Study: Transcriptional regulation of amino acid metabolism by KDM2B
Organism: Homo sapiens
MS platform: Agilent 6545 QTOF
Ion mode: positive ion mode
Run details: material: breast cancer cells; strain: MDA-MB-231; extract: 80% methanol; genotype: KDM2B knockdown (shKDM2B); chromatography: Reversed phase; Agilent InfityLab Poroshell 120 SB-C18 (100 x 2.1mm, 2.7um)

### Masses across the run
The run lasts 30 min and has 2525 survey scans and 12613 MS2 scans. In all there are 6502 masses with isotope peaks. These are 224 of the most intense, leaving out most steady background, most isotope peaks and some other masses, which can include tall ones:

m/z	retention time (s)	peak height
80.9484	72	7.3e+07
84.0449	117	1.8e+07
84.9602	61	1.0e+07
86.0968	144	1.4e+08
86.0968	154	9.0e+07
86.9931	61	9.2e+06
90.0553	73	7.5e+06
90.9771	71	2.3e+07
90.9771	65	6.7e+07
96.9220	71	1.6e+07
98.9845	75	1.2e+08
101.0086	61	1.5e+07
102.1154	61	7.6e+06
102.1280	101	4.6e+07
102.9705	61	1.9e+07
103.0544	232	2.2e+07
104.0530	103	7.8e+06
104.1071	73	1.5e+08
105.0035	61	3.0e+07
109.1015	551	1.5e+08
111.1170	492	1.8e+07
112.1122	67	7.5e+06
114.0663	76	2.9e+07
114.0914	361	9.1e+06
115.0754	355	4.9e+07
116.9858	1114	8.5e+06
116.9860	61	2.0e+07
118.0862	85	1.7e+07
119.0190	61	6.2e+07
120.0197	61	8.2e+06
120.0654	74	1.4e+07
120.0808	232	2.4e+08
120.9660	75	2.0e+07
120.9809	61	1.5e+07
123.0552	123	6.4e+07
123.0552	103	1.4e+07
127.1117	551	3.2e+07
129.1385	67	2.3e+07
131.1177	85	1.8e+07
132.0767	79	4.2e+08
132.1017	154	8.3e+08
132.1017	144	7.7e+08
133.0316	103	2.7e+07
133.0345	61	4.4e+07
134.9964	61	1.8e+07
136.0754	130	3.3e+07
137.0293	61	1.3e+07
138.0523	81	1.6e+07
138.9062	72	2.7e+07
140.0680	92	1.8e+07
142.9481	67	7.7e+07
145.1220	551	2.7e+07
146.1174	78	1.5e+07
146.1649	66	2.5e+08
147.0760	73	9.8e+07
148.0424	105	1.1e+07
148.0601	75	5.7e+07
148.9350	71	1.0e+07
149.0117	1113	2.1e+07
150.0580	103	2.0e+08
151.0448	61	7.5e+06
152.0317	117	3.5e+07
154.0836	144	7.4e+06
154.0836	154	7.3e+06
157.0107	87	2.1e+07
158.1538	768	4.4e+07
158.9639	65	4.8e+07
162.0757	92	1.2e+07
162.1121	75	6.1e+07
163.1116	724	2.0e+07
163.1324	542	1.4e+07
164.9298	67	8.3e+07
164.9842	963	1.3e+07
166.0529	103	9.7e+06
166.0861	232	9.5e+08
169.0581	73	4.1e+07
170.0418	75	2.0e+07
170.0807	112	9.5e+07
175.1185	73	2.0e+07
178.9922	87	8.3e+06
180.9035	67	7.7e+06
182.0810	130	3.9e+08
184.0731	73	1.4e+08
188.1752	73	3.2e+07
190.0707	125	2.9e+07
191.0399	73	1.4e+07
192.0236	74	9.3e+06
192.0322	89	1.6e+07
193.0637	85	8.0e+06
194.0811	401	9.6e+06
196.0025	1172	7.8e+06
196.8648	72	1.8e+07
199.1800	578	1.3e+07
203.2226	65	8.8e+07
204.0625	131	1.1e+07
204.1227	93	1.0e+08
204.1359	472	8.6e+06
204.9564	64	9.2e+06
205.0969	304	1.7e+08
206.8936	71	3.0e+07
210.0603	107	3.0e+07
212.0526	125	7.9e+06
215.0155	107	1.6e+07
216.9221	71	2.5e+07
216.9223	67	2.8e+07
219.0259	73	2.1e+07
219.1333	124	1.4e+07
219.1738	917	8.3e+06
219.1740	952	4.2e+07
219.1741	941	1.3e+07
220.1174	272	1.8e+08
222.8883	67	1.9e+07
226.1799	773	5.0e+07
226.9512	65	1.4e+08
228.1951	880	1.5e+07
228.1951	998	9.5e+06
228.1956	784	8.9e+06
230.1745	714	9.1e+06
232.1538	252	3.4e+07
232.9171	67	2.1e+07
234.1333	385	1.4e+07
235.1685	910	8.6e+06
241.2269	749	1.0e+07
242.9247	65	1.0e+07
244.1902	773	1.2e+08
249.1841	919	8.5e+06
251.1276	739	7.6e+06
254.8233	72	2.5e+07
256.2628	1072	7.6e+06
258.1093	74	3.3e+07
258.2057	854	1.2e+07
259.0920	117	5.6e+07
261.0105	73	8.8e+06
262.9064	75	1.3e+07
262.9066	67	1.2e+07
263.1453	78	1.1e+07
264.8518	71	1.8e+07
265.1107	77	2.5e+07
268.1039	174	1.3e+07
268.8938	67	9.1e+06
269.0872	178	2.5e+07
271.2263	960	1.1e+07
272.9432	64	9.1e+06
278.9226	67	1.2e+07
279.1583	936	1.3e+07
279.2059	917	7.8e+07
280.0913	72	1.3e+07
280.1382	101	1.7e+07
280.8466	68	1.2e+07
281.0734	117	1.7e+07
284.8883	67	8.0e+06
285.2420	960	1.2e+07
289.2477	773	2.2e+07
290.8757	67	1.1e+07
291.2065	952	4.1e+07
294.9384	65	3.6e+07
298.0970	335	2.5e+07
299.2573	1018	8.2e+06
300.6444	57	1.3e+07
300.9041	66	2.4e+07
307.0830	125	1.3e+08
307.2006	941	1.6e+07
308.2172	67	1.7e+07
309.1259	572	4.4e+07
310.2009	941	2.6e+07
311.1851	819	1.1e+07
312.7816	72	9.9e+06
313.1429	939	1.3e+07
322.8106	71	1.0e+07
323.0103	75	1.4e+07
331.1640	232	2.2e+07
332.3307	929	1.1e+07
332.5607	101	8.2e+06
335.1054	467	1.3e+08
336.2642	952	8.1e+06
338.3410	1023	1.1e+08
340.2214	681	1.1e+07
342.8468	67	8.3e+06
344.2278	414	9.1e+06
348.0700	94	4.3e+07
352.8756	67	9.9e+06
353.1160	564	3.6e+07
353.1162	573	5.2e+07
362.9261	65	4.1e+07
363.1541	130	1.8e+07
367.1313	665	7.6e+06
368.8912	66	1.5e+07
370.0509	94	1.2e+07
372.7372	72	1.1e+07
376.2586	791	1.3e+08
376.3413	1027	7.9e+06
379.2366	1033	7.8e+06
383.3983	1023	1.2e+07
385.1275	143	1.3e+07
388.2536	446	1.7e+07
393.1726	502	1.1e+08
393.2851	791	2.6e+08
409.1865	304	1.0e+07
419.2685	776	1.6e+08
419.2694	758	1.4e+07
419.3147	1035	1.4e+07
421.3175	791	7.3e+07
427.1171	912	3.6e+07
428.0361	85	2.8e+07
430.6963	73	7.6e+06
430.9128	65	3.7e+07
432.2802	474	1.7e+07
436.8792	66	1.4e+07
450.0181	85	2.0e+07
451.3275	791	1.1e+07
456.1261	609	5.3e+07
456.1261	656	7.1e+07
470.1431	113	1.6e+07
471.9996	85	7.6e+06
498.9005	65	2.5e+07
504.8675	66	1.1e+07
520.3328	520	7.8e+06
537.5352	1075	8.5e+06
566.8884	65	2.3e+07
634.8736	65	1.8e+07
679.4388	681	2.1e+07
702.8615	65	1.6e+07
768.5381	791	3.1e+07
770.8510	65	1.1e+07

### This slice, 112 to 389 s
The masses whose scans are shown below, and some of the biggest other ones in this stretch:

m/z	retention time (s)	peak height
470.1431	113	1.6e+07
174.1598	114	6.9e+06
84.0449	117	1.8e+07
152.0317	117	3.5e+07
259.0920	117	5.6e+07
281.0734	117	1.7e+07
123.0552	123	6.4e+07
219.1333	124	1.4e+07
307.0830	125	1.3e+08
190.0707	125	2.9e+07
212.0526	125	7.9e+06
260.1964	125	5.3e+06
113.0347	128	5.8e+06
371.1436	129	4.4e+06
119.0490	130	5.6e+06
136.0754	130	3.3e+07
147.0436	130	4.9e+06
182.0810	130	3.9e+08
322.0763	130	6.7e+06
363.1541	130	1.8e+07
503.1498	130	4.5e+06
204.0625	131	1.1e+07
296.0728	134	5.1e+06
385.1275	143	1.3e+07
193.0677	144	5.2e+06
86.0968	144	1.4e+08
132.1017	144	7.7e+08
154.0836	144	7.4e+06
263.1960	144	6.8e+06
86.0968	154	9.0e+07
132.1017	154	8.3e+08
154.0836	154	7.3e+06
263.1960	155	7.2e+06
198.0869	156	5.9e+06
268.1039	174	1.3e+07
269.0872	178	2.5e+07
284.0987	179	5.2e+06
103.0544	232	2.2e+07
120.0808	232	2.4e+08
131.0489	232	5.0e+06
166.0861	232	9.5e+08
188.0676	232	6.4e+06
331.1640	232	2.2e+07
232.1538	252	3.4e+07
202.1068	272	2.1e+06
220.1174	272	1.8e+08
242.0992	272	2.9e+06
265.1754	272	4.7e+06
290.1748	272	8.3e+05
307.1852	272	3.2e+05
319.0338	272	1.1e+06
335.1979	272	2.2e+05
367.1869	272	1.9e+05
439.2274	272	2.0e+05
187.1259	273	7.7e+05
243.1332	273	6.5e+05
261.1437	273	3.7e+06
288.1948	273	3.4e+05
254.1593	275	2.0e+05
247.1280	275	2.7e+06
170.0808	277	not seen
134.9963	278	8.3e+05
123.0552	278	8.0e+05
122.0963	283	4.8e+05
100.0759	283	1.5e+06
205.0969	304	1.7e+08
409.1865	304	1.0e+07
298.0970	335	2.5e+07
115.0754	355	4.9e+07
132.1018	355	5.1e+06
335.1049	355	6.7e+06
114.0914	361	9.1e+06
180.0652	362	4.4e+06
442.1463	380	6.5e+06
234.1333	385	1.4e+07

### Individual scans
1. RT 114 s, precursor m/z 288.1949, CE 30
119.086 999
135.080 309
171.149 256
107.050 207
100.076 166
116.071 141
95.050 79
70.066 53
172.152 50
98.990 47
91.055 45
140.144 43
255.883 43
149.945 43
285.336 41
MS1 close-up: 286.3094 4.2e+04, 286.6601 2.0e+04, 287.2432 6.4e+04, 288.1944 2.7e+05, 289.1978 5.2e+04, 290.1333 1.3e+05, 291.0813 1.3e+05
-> Ion C18H26NO2+, likely [M+NH4]+ of C18H22O2; structure open. Likely class: Benzene and substituted derivatives.
Annotated peaks:
- 135.080 = C9H11O+ loss of C9H15NO
- 119.086 = C9H11+ loss of C9H15NO2
- 107.050 = C7H7O+ loss of C11H19NO
- 95.050 = C6H7O+ loss of C12H19NO
- 91.055 = C7H7+ loss of C11H19NO2

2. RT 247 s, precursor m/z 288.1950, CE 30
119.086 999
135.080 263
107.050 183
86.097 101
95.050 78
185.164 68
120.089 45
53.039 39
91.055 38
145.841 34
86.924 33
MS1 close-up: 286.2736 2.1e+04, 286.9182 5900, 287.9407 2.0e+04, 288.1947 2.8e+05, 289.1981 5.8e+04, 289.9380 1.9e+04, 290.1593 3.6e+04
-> Ion C18H26NO2+, likely [M+NH4]+ of C18H22O2; structure open. Likely class: Benzene and substituted derivatives.
Ranked candidates for C18H22O2 [M+NH4]+:
- Dicumyl peroxide, CC(C)(OOC(C)(C)c1ccccc1)c1ccccc1: 10%
- not listed: 90%
Annotated peaks:
- 135.080 = C9H11O+ loss of C9H15NO
- 119.086 = C9H11+ loss of C9H15NO2
- 107.050 = C7H7O+ loss of C11H19NO
- 95.050 = C6H7O+ loss of C12H19NO

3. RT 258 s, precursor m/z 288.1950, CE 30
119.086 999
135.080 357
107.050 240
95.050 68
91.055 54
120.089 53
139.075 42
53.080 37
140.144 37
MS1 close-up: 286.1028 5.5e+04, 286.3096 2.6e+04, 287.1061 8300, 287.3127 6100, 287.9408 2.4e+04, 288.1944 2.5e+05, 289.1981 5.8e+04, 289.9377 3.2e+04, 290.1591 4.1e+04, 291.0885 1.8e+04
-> Ion C18H26NO2+, likely [M+NH4]+ of C18H22O2; structure open.
Ranked candidates for C18H22O2 [M+NH4]+:
- Dicumyl peroxide, CC(C)(OOC(C)(C)c1ccccc1)c1ccccc1: 10%
- not listed: 90%
Annotated peaks:
- 139.075 = C8H11O2+ loss of C10H15N
- 135.080 = C9H11O+ loss of C9H15NO
- 119.086 = C9H11+ loss of C9H15NO2
- 107.050 = C7H7O+ loss of C11H19NO
- 95.050 = C6H7O+ loss of C12H19NO
- 91.055 = C7H7+ loss of C11H19NO2

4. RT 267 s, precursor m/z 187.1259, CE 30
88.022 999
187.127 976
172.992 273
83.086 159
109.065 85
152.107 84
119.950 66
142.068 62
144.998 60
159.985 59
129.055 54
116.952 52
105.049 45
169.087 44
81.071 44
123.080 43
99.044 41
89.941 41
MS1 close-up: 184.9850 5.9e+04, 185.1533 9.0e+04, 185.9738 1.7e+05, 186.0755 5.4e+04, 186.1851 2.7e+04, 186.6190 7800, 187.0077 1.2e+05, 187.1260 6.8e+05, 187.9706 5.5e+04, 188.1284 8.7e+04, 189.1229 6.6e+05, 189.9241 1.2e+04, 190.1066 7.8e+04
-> Ion C9H19N2S+, likely [M+H]+ of C9H18N2S; structure open.
Ranked candidates for C9H18N2S [M+H]+:
- 3-cyclohexyl-1,1-dimethylthiourea, CN(C)C(=S)NC1CCCCC1: 45%
- not listed: 55%
Annotated peaks:
- 187.127 = C9H19N2S+ (precursor)
- 105.049 = C3H9N2S+ loss of C6H10
- 88.022 = C3H6NS+ loss of C6H13N
- 83.086 = C6H11+ loss of C3H8N2S
- 81.071 = C6H9+ loss of C3H10N2S

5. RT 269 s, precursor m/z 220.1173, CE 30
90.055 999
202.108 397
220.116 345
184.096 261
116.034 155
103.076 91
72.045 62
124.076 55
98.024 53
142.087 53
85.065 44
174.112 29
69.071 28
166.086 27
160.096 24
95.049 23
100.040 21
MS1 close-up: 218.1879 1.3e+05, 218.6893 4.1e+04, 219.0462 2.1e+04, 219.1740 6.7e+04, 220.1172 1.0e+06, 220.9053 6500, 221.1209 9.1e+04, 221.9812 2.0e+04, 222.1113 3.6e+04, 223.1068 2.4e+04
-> Neutral formula C9H17NO5 ([M+H]+); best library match pantothenic acid, SMILES CC(C)(CO)C(O)C(=O)NCCC(=O)O.
Annotated peaks:
- 220.116 = C9H18NO5+ (precursor)
- 202.108 = C9H16NO4+ loss of H2O
- 166.086 = C9H12NO2+ loss of 3 H2O
- 160.096 = C7H14NO3+ loss of C2H4O2
- 142.087 = C7H12NO2+ loss of C2H6O3
- 124.076 = C7H10NO+
- 116.034 = C4H6NO3+ loss of C5H12O2
- 103.076 = C5H11O2+ loss of C4H7NO3
- 100.040 = C4H6NO2+ loss of C5H12O3
- 98.024 = C4H4NO2+
- 95.049 = C6H7O+
- 90.055 = C3H8NO2+ loss of C6H10O3
- 85.065 = C5H9O+ loss of C4H9NO4
- 72.045 = C3H6NO+ loss of C6H12O4
- 69.071 = C5H9+ loss of C4H9NO5

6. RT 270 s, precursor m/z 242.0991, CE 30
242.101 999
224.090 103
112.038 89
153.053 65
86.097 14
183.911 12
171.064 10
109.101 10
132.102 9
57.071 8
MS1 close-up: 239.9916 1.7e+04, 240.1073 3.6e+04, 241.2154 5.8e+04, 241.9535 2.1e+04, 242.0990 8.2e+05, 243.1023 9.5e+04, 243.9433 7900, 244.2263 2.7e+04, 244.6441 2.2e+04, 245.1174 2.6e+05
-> Comes out with scan 5, and the two masses fit one molecule, C9H17NO5, as [M+H]+ there and [M+Na]+ here. The ion is then C9H17NNaO5+.
Annotated peaks:
- 242.101 = C9H17NNaO5+ (precursor)
- 224.090 = C9H15NNaO4+ loss of H2O
- 171.064 = C6H12NaO4+ loss of C3H5NO
- 153.053 = C6H10NaO3+ loss of C3H7NO2
- 132.102 = C6H14NO2+ loss of C3H3NaO3
- 112.038 = C3H7NNaO2+ loss of C6H10O3
- 109.101 = C8H13+ loss of CH4NNaO5
- 86.097 = C5H12N+ loss of C4H5NaO5
- 57.071 = C4H9+ loss of C5H8NNaO5

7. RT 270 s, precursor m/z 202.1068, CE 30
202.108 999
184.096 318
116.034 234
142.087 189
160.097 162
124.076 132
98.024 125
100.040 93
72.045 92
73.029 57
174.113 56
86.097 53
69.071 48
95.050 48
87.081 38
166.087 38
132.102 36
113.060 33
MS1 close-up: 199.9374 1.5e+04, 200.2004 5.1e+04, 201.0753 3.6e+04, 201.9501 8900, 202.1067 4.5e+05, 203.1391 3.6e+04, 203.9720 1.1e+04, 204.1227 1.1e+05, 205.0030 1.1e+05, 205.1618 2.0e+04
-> Appears at about the same time as scan 5, and together they fit one molecule, C9H17NO5, as [M+H]+ there and [M+H-H2O]+ here. So this ion is probably C9H16NO4+.
Annotated peaks:
- 202.108 = C9H16NO4+ (precursor)
- 174.113 = C8H16NO3+ loss of CO
- 166.087 = C9H12NO2+ loss of 2 H2O
- 160.097 = C7H14NO3+ loss of C2H2O
- 142.087 = C7H12NO2+ loss of C2H4O2
- 132.102 = C6H14NO2+ loss of C3H2O2
- 124.076 = C7H10NO+ loss of C2H6O3
- 116.034 = C4H6NO3+ loss of C5H10O
- 113.060 = C6H9O2+ loss of C3H7NO2
- 100.040 = C4H6NO2+ loss of C5H10O2
- 98.024 = C4H4NO2+ loss of C5H12O2
- 95.050 = C6H7O+ loss of C3H9NO3
- 87.081 = C5H11O+ loss of C4H5NO3
- 86.097 = C5H12N+ loss of C4H4O4
- 73.029 = C3H5O2+ loss of C6H11NO2
- 72.045 = C3H6NO+ loss of C6H10O3
- 69.071 = C5H9+ loss of C4H7NO4

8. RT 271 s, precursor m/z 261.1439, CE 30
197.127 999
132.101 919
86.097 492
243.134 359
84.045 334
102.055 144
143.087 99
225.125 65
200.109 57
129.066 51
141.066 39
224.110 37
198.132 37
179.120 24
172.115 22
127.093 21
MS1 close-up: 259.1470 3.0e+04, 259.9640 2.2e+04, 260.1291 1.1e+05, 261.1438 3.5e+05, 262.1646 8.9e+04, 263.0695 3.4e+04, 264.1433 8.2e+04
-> Composition C11H21N2O5+; not identified further. This ion alone may not settle the call.
Annotated peaks:
- 243.134 = C11H19N2O4+ loss of H2O
- 225.125 = C11H17N2O3+ loss of 2 H2O
- 132.101 = C6H14NO2+ loss of C5H7NO3
- 129.066 = C5H9N2O2+ loss of C6H12O3
- 102.055 = C4H8NO2+ loss of C7H13NO3
- 86.097 = C5H12N+ loss of C6H9NO5
- 84.045 = C4H6NO+ loss of C7H15NO4

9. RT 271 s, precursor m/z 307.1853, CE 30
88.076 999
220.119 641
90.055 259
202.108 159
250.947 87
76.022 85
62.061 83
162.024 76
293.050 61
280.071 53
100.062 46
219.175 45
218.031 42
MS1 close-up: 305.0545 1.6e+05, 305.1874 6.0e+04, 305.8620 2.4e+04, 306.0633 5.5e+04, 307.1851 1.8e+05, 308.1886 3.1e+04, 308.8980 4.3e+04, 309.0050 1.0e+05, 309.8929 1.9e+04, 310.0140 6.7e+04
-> Tentative formulas, best first: C13H27N2O6+ 0.74. Top candidate: [M+H]+ of C13H26N2O6. If C13H27N2O6+: fragments: 220.119 C9H18NO5+, 202.108 C9H16NO4+, 90.055 C3H8NO2+, 88.076 C4H10NO+, 62.061 C2H8NO+.

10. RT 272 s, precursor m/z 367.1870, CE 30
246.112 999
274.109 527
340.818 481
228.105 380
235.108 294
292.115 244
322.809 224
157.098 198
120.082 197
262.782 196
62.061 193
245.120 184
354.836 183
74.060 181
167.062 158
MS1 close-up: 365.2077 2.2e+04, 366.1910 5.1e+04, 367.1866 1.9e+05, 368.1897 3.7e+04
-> Low-mass fragments fit 157.098 C7H13N2O2+, 74.060 C3H8NO+.

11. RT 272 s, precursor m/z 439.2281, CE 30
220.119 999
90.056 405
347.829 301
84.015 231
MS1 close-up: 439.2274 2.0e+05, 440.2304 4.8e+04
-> Elutes with scan 5, and together they fit one molecule, C9H17NO5, as [M+H]+ there and [2M+H]+ here. That would make the ion C18H35N2O10+.
Annotated peaks:
- 220.119 = C9H18NO5+
- 90.056 = C3H8NO2+

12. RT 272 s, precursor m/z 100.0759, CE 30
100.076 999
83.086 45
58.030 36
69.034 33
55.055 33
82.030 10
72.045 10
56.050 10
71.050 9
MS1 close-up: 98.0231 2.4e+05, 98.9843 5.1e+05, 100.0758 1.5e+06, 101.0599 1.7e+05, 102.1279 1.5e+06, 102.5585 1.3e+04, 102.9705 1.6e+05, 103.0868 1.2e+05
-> Best ion formula, uncertain: C5H10NO+.
Annotated peaks:
- 100.076 = C5H10NO+ (precursor)
- 72.045 = C3H6NO+ loss of C2H4
- 71.050 = C4H7O+ loss of CH3N
- 69.034 = C4H5O+ loss of CH5N
- 58.030 = C2H4NO+ loss of C3H6
- 56.050 = C3H6N+ loss of C2H4O
- 55.055 = C4H7+ loss of CH3NO

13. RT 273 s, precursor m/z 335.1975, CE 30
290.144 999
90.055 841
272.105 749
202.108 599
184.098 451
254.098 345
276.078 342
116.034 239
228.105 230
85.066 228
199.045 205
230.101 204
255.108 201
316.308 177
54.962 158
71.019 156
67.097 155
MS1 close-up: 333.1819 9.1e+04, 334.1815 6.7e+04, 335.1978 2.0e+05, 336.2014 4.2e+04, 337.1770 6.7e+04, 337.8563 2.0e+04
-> Low-mass fragments fit 116.034 C4H6NO3+, 90.055 C3H8NO2+.

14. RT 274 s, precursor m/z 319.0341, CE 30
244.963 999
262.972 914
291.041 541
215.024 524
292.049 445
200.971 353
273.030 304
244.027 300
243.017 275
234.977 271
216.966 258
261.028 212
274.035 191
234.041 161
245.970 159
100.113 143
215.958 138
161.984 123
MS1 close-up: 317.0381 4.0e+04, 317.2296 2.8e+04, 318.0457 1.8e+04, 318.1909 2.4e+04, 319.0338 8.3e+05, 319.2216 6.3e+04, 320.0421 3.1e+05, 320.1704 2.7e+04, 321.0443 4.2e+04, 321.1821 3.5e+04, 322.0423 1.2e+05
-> Probably not a sample metabolite as such: iron adduct ion, FeC11H16N2O4Na+.

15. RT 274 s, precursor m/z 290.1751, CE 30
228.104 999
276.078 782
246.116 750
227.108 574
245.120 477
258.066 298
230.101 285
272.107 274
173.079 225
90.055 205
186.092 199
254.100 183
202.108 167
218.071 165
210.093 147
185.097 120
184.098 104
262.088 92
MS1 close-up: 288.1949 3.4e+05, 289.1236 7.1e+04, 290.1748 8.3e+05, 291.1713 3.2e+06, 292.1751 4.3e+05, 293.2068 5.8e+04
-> Precursor loses C2H7N to 245.120. Low-mass fragments fit 90.055 C3H8NO2+.

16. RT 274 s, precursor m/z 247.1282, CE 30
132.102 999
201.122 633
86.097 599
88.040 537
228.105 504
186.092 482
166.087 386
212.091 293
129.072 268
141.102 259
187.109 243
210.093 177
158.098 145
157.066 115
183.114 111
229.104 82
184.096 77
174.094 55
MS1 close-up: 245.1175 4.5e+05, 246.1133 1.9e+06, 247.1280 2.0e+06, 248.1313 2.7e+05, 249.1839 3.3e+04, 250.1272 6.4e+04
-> [M+H]+ of C10H18N2O5; a weak lead is aspartylleucine, CC(C)CC(NC(=O)C(N)CC(=O)O)C(=O)O or something close to it. Likely class: Carboxylic acids and derivatives. A better scan would help confirm this.
Annotated peaks:
- 187.109 = C8H15N2O3+ loss of C2H4O2
- 183.114 = C9H15N2O2+ loss of CH2O2 + H2O
- 166.087 = C9H12NO2+
- 141.102 = C7H13N2O+ loss of C3H6O4
- 132.102 = C6H14NO2+ loss of C4H5NO3
- 88.040 = C3H6NO2+ loss of C7H13NO3
- 86.097 = C5H12N+ loss of C5H7NO5

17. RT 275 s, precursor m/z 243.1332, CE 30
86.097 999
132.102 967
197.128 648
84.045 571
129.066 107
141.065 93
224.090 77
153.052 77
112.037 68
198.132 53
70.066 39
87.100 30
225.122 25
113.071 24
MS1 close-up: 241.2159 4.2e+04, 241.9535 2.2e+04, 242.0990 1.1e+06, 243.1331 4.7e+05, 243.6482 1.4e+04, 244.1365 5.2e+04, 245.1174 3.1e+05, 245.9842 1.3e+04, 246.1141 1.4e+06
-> Elutes with scan 8, whose fragments include this mass, so it may be a piece broken off in the ion source. Going by this scan only: Ion C11H19N2O4+, likely [M+H]+ of C11H18N2O4; structure open. Likely class: Carboxylic acids and derivatives.
Ranked candidates for C11H18N2O4 [M+H]+:
- 3-(5-butan-2-yl-3,6-dioxopiperazin-2-yl)propanoic acid, CCC(C)C1NC(=O)C(CCC(=O)O)NC1=O: 4%
- PyroglutamylIsoleucine, CCC(C)C(NC(=O)C1CCC(=O)N1)C(=O)O: 4%
- Pyroglutamylleucine, CC(C)CC(NC(=O)C1CCC(=O)N1)C(=O)O: 4%
- not listed: 88%
Annotated peaks:
- 141.065 = C6H9N2O2+ loss of C5H10O2
- 132.102 = C6H14NO2+ loss of C5H5NO2
- 129.066 = C5H9N2O2+ loss of C6H10O2
- 86.097 = C5H12N+ loss of C6H7NO4
- 84.045 = C4H6NO+ loss of C7H13NO3

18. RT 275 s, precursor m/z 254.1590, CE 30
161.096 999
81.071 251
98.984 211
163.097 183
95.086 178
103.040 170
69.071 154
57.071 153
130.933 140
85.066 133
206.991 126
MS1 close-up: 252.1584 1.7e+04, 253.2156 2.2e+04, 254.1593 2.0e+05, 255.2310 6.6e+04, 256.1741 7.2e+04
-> Precursor loses C3H9NO2 to 163.097. Low-mass fragments fit 163.097 C7H15O4+, 95.086 C7H11+, 81.071 C6H9+.

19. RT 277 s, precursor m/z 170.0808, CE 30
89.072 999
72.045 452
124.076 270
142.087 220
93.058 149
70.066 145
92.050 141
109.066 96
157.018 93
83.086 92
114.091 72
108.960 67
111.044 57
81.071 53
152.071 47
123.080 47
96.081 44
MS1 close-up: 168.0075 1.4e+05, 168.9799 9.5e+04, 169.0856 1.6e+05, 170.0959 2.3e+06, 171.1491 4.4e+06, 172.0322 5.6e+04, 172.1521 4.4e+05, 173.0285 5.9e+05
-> Composition C8H12NO3+; not identified further.
Annotated peaks:
- 152.071 = C8H10NO2+ loss of H2O
- 142.087 = C7H12NO2+ loss of CO
- 124.076 = C7H10NO+ loss of CH2O2
- 114.091 = C6H12NO+ loss of C2O2
- 111.044 = C6H7O2+ loss of C2H5NO
- 109.066 = C7H9O+ loss of CH3NO2
- 96.081 = C6H10N+ loss of C2H2O3
- 93.058 = C6H7N+•
- 92.050 = C6H6N+ loss of C2H6O3
- 83.086 = C6H11+ loss of C2HNO3
- 81.071 = C6H9+ loss of C2H3NO3
- 72.045 = C3H6NO+ loss of C5H6O2
- 70.066 = C4H8N+ loss of C4H4O3

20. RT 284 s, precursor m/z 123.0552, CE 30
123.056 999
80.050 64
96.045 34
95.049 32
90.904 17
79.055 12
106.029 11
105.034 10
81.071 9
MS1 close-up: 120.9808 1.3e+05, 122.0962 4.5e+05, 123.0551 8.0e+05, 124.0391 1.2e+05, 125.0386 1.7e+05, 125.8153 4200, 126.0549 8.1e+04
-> Composition C6H7N2O+; not identified further. Likely class: Pyridines and derivatives.
Annotated peaks:
- 123.056 = C6H7N2O+ (precursor)
- 106.029 = C6H4NO+ loss of NH3
- 96.045 = C5H6NO+ loss of HCN
- 80.050 = C5H6N+ loss of HNCO

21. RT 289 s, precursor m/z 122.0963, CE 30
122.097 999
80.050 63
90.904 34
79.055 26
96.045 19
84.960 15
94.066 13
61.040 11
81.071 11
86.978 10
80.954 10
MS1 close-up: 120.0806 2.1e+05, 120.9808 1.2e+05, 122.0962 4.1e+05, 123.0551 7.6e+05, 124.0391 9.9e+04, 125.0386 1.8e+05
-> Composition C8H12N+; not identified further.
Ranked candidates for C8H11N [M+H]+:
- 2,4,6-Trimethylpyridine, Cc1cc(C)nc(C)c1: 43%
- not listed: 57%
Annotated peaks:
- 122.097 = C8H12N+ (precursor)
- 94.066 = C6H8N+ loss of C2H4
- 81.071 = C6H9+ loss of C2H3N
- 80.050 = C5H6N+ loss of C3H6
- 79.055 = C6H7+ loss of C2H5N

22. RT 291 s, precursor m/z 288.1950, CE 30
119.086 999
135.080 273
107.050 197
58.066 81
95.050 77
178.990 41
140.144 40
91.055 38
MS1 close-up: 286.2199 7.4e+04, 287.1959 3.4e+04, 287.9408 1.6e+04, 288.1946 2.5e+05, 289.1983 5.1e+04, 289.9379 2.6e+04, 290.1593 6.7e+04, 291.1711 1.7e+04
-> Ion C18H26NO2+, likely [M+NH4]+ of C18H22O2; structure open. Likely class: Benzene and substituted derivatives.
Ranked candidates for C18H22O2 [M+NH4]+:
- Dicumyl peroxide, CC(C)(OOC(C)(C)c1ccccc1)c1ccccc1: 10%
- not listed: 90%
Annotated peaks:
- 119.086 = C9H11+ loss of C9H15NO2
- 107.050 = C7H7O+ loss of C11H19NO
- 95.050 = C6H7O+ loss of C12H19NO

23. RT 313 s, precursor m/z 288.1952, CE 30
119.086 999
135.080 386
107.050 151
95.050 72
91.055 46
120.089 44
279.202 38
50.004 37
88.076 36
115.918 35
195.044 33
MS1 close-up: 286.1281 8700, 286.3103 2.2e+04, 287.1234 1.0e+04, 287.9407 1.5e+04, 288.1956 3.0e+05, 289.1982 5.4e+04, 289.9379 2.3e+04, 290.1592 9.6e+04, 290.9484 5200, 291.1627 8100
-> Ion C18H26NO2+, likely [M+NH4]+ of C18H22O2; structure open.
Ranked candidates for C18H22O2 [M+NH4]+:
- Dicumyl peroxide, CC(C)(OOC(C)(C)c1ccccc1)c1ccccc1: 10%
- not listed: 90%
Annotated peaks:
- 135.080 = C9H11O+ loss of C9H15NO
- 119.086 = C9H11+ loss of C9H15NO2
- 107.050 = C7H7O+ loss of C11H19NO
- 95.050 = C6H7O+ loss of C12H19NO
- 91.055 = C7H7+ loss of C11H19NO2

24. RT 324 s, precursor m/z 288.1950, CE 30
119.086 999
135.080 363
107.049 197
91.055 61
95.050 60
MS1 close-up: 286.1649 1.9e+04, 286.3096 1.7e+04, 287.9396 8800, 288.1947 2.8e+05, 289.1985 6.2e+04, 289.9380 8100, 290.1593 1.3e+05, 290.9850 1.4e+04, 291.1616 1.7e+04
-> Ion C18H26NO2+, likely [M+NH4]+ of C18H22O2; structure open. Likely class: Benzene and substituted derivatives.
Ranked candidates for C18H22O2 [M+NH4]+:
- Dicumyl peroxide, CC(C)(OOC(C)(C)c1ccccc1)c1ccccc1: 10%
- not listed: 90%
Annotated peaks:
- 135.080 = C9H11O+ loss of C9H15NO
- 119.086 = C9H11+ loss of C9H15NO2
- 107.049 = C7H7O+ loss of C11H19NO
- 95.050 = C6H7O+ loss of C12H19NO
- 91.055 = C7H7+ loss of C11H19NO2

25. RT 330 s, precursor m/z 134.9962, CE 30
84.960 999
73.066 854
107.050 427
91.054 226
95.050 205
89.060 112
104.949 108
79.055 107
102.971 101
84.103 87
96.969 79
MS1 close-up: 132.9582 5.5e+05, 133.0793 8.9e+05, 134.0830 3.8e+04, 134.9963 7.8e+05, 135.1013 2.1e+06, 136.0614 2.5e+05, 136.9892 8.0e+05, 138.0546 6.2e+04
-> Not annotated. The spectrum may be mixed.

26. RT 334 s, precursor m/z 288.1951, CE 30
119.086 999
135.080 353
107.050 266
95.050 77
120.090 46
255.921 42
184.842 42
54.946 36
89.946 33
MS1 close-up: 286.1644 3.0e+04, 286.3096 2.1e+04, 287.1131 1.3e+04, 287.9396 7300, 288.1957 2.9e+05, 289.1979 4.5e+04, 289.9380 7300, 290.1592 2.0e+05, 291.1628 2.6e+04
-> Ion C18H26NO2+, likely [M+NH4]+ of C18H22O2; structure open. Likely class: Benzene and substituted derivatives.
Ranked candidates for C18H22O2 [M+NH4]+:
- Dicumyl peroxide, CC(C)(OOC(C)(C)c1ccccc1)c1ccccc1: 10%
- not listed: 90%
Annotated peaks:
- 135.080 = C9H11O+ loss of C9H15NO
- 119.086 = C9H11+ loss of C9H15NO2
- 107.050 = C7H7O+ loss of C11H19NO
- 95.050 = C6H7O+ loss of C12H19NO

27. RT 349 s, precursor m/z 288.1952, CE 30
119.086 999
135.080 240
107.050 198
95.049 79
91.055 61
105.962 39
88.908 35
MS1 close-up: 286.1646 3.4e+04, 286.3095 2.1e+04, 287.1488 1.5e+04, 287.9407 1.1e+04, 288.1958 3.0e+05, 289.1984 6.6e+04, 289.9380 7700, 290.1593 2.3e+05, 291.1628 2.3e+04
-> Ion C18H26NO2+, likely [M+NH4]+ of C18H22O2; structure open. Likely class: Benzene and substituted derivatives.
Ranked candidates for C18H22O2 [M+NH4]+:
- Dicumyl peroxide, CC(C)(OOC(C)(C)c1ccccc1)c1ccccc1: 10%
- not listed: 90%
Annotated peaks:
- 135.080 = C9H11O+ loss of C9H15NO
- 119.086 = C9H11+ loss of C9H15NO2
- 107.050 = C7H7O+ loss of C11H19NO
- 95.049 = C6H7O+ loss of C12H19NO
- 91.055 = C7H7+ loss of C11H19NO2

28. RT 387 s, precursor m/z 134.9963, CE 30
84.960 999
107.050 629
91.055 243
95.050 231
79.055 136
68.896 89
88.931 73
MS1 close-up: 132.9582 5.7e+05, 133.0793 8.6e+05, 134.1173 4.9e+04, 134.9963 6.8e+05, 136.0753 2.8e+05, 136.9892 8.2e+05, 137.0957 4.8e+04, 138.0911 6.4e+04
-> No confident match or formula.

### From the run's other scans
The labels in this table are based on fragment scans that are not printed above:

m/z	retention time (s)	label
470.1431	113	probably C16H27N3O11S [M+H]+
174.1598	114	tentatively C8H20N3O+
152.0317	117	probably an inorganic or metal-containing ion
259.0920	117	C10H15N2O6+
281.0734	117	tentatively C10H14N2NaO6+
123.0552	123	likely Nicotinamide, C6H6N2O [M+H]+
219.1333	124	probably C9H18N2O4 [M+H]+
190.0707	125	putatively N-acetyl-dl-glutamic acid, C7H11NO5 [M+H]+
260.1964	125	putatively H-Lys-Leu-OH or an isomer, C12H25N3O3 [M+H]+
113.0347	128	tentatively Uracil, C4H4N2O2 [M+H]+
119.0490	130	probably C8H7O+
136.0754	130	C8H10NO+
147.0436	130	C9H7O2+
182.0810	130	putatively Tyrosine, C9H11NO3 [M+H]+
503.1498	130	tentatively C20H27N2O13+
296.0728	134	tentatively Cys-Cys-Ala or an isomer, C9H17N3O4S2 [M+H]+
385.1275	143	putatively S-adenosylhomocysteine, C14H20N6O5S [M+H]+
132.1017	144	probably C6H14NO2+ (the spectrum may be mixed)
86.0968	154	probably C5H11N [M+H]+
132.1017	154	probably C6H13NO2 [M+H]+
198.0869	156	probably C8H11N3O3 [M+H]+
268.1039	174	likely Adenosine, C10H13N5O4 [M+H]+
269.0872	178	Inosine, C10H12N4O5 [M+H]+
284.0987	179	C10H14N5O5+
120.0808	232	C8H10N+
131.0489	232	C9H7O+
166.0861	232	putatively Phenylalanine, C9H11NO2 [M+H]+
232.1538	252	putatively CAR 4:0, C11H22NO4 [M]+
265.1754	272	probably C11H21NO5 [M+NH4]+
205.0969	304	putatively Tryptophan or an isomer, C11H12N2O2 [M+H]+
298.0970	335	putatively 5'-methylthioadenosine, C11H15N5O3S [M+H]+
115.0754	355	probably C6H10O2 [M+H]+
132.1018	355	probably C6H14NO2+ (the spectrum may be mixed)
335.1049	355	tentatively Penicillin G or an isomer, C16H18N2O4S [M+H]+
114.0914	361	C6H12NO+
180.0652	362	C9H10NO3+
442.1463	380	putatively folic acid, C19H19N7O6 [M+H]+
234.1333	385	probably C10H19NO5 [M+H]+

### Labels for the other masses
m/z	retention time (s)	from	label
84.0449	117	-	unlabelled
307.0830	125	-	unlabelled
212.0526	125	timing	probably [M+Na]+ of the molecule that gives 190.0707 (putatively N-acetyl-dl-glutamic acid)
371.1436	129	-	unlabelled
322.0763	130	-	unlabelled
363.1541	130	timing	probably [2M+H]+ of the molecule that gives 182.0810 (putatively Tyrosine)
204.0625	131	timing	probably [M+Na]+ of the molecule that gives 182.0810 (putatively Tyrosine)
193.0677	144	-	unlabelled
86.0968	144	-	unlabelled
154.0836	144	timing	probably [M+Na]+ of the molecule that gives 132.1017 (C6H13NO2)
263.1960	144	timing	probably [2M+H]+ of the molecule that gives 132.1017 (C6H13NO2)
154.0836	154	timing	probably [M+Na]+ of the molecule that gives 132.1017 (C6H13NO2)
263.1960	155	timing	probably [2M+H]+ of the molecule that gives 132.1017 (C6H13NO2)
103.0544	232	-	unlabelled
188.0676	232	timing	probably [M+Na]+ of the molecule that gives 166.0861 (putatively Phenylalanine)
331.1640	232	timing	probably [2M+H]+ of the molecule that gives 166.0861 (putatively Phenylalanine)
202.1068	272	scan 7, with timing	probably [M+H-H2O]+ of the molecule that gives 220.1174 (putatively pantothenic acid)
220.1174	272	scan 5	putatively pantothenic acid, C9H17NO5 [M+H]+
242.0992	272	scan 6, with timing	probably [M+Na]+ of the molecule that gives 220.1174 (putatively pantothenic acid)
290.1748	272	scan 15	unlabelled
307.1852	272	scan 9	unlabelled
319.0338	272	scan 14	probably an iron adduct ion
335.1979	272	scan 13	unlabelled
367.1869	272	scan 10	unlabelled
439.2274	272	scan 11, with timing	probably [2M+H]+ of the molecule that gives 220.1174 (putatively pantothenic acid)
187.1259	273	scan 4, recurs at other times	probably C9H18N2S [M+H]+ (perhaps background, or a peak's tail)
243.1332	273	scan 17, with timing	C11H19N2O4+, probably an in-source fragment of the molecule that gives 261.1437 (C11H21N2O5+)
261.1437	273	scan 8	probably C11H21N2O5+
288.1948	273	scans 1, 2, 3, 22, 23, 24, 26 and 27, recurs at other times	probably C18H22O2 [M+NH4]+ (perhaps background, or a peak's tail)
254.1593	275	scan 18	unlabelled
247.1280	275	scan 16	tentatively aspartylleucine or an isomer, C10H18N2O5 [M+H]+
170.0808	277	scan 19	C8H12NO3+ (not in the survey scan, so doubtful)
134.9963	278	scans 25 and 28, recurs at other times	unlabelled (perhaps background, or a peak's tail)
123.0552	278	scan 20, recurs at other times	C6H7N2O+ (perhaps background, or a peak's tail)
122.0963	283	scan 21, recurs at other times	C8H12N+ (perhaps background, or a peak's tail)
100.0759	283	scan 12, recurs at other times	tentatively C5H10NO+ (perhaps background, or a peak's tail)
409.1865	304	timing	probably [2M+H]+ of the molecule that gives 205.0969 (putatively Tryptophan or an isomer)

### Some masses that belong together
- At 125 s, 2 masses probably come from one molecule, putatively N-acetyl-dl-glutamic acid (C7H11NO5): 190.0707 [M+H]+ and 212.0526 [M+Na]+.
- At 130 s, 3 masses probably come from one molecule, putatively Tyrosine (C9H11NO3): 182.0810 [M+H]+, 204.0625 [M+Na]+ and 363.1541 [2M+H]+.
- At 144 s, 3 masses probably come from one molecule, C6H13NO2: 132.1017 [M+H]+, 154.0836 [M+Na]+ and 263.1960 [2M+H]+.
- At 154 s, 3 masses probably come from one molecule, C6H13NO2: 132.1017 [M+H]+, 154.0836 [M+Na]+ and 263.1960 [2M+H]+.
- At 232 s, 3 masses probably come from one molecule, putatively Phenylalanine (C9H11NO2): 166.0861 [M+H]+, 188.0676 [M+Na]+ and 331.1640 [2M+H]+.
- At 272 s, 4 masses probably come from one molecule, putatively pantothenic acid (C9H17NO5): 220.1174 [M+H]+, 242.0992 [M+Na]+, 202.1068 [M+H-H2O]+ and 439.2274 [2M+H]+.
- At 304 s, 2 masses probably come from one molecule, putatively Tryptophan or an isomer (C11H12N2O2): 205.0969 [M+H]+ and 409.1865 [2M+H]+.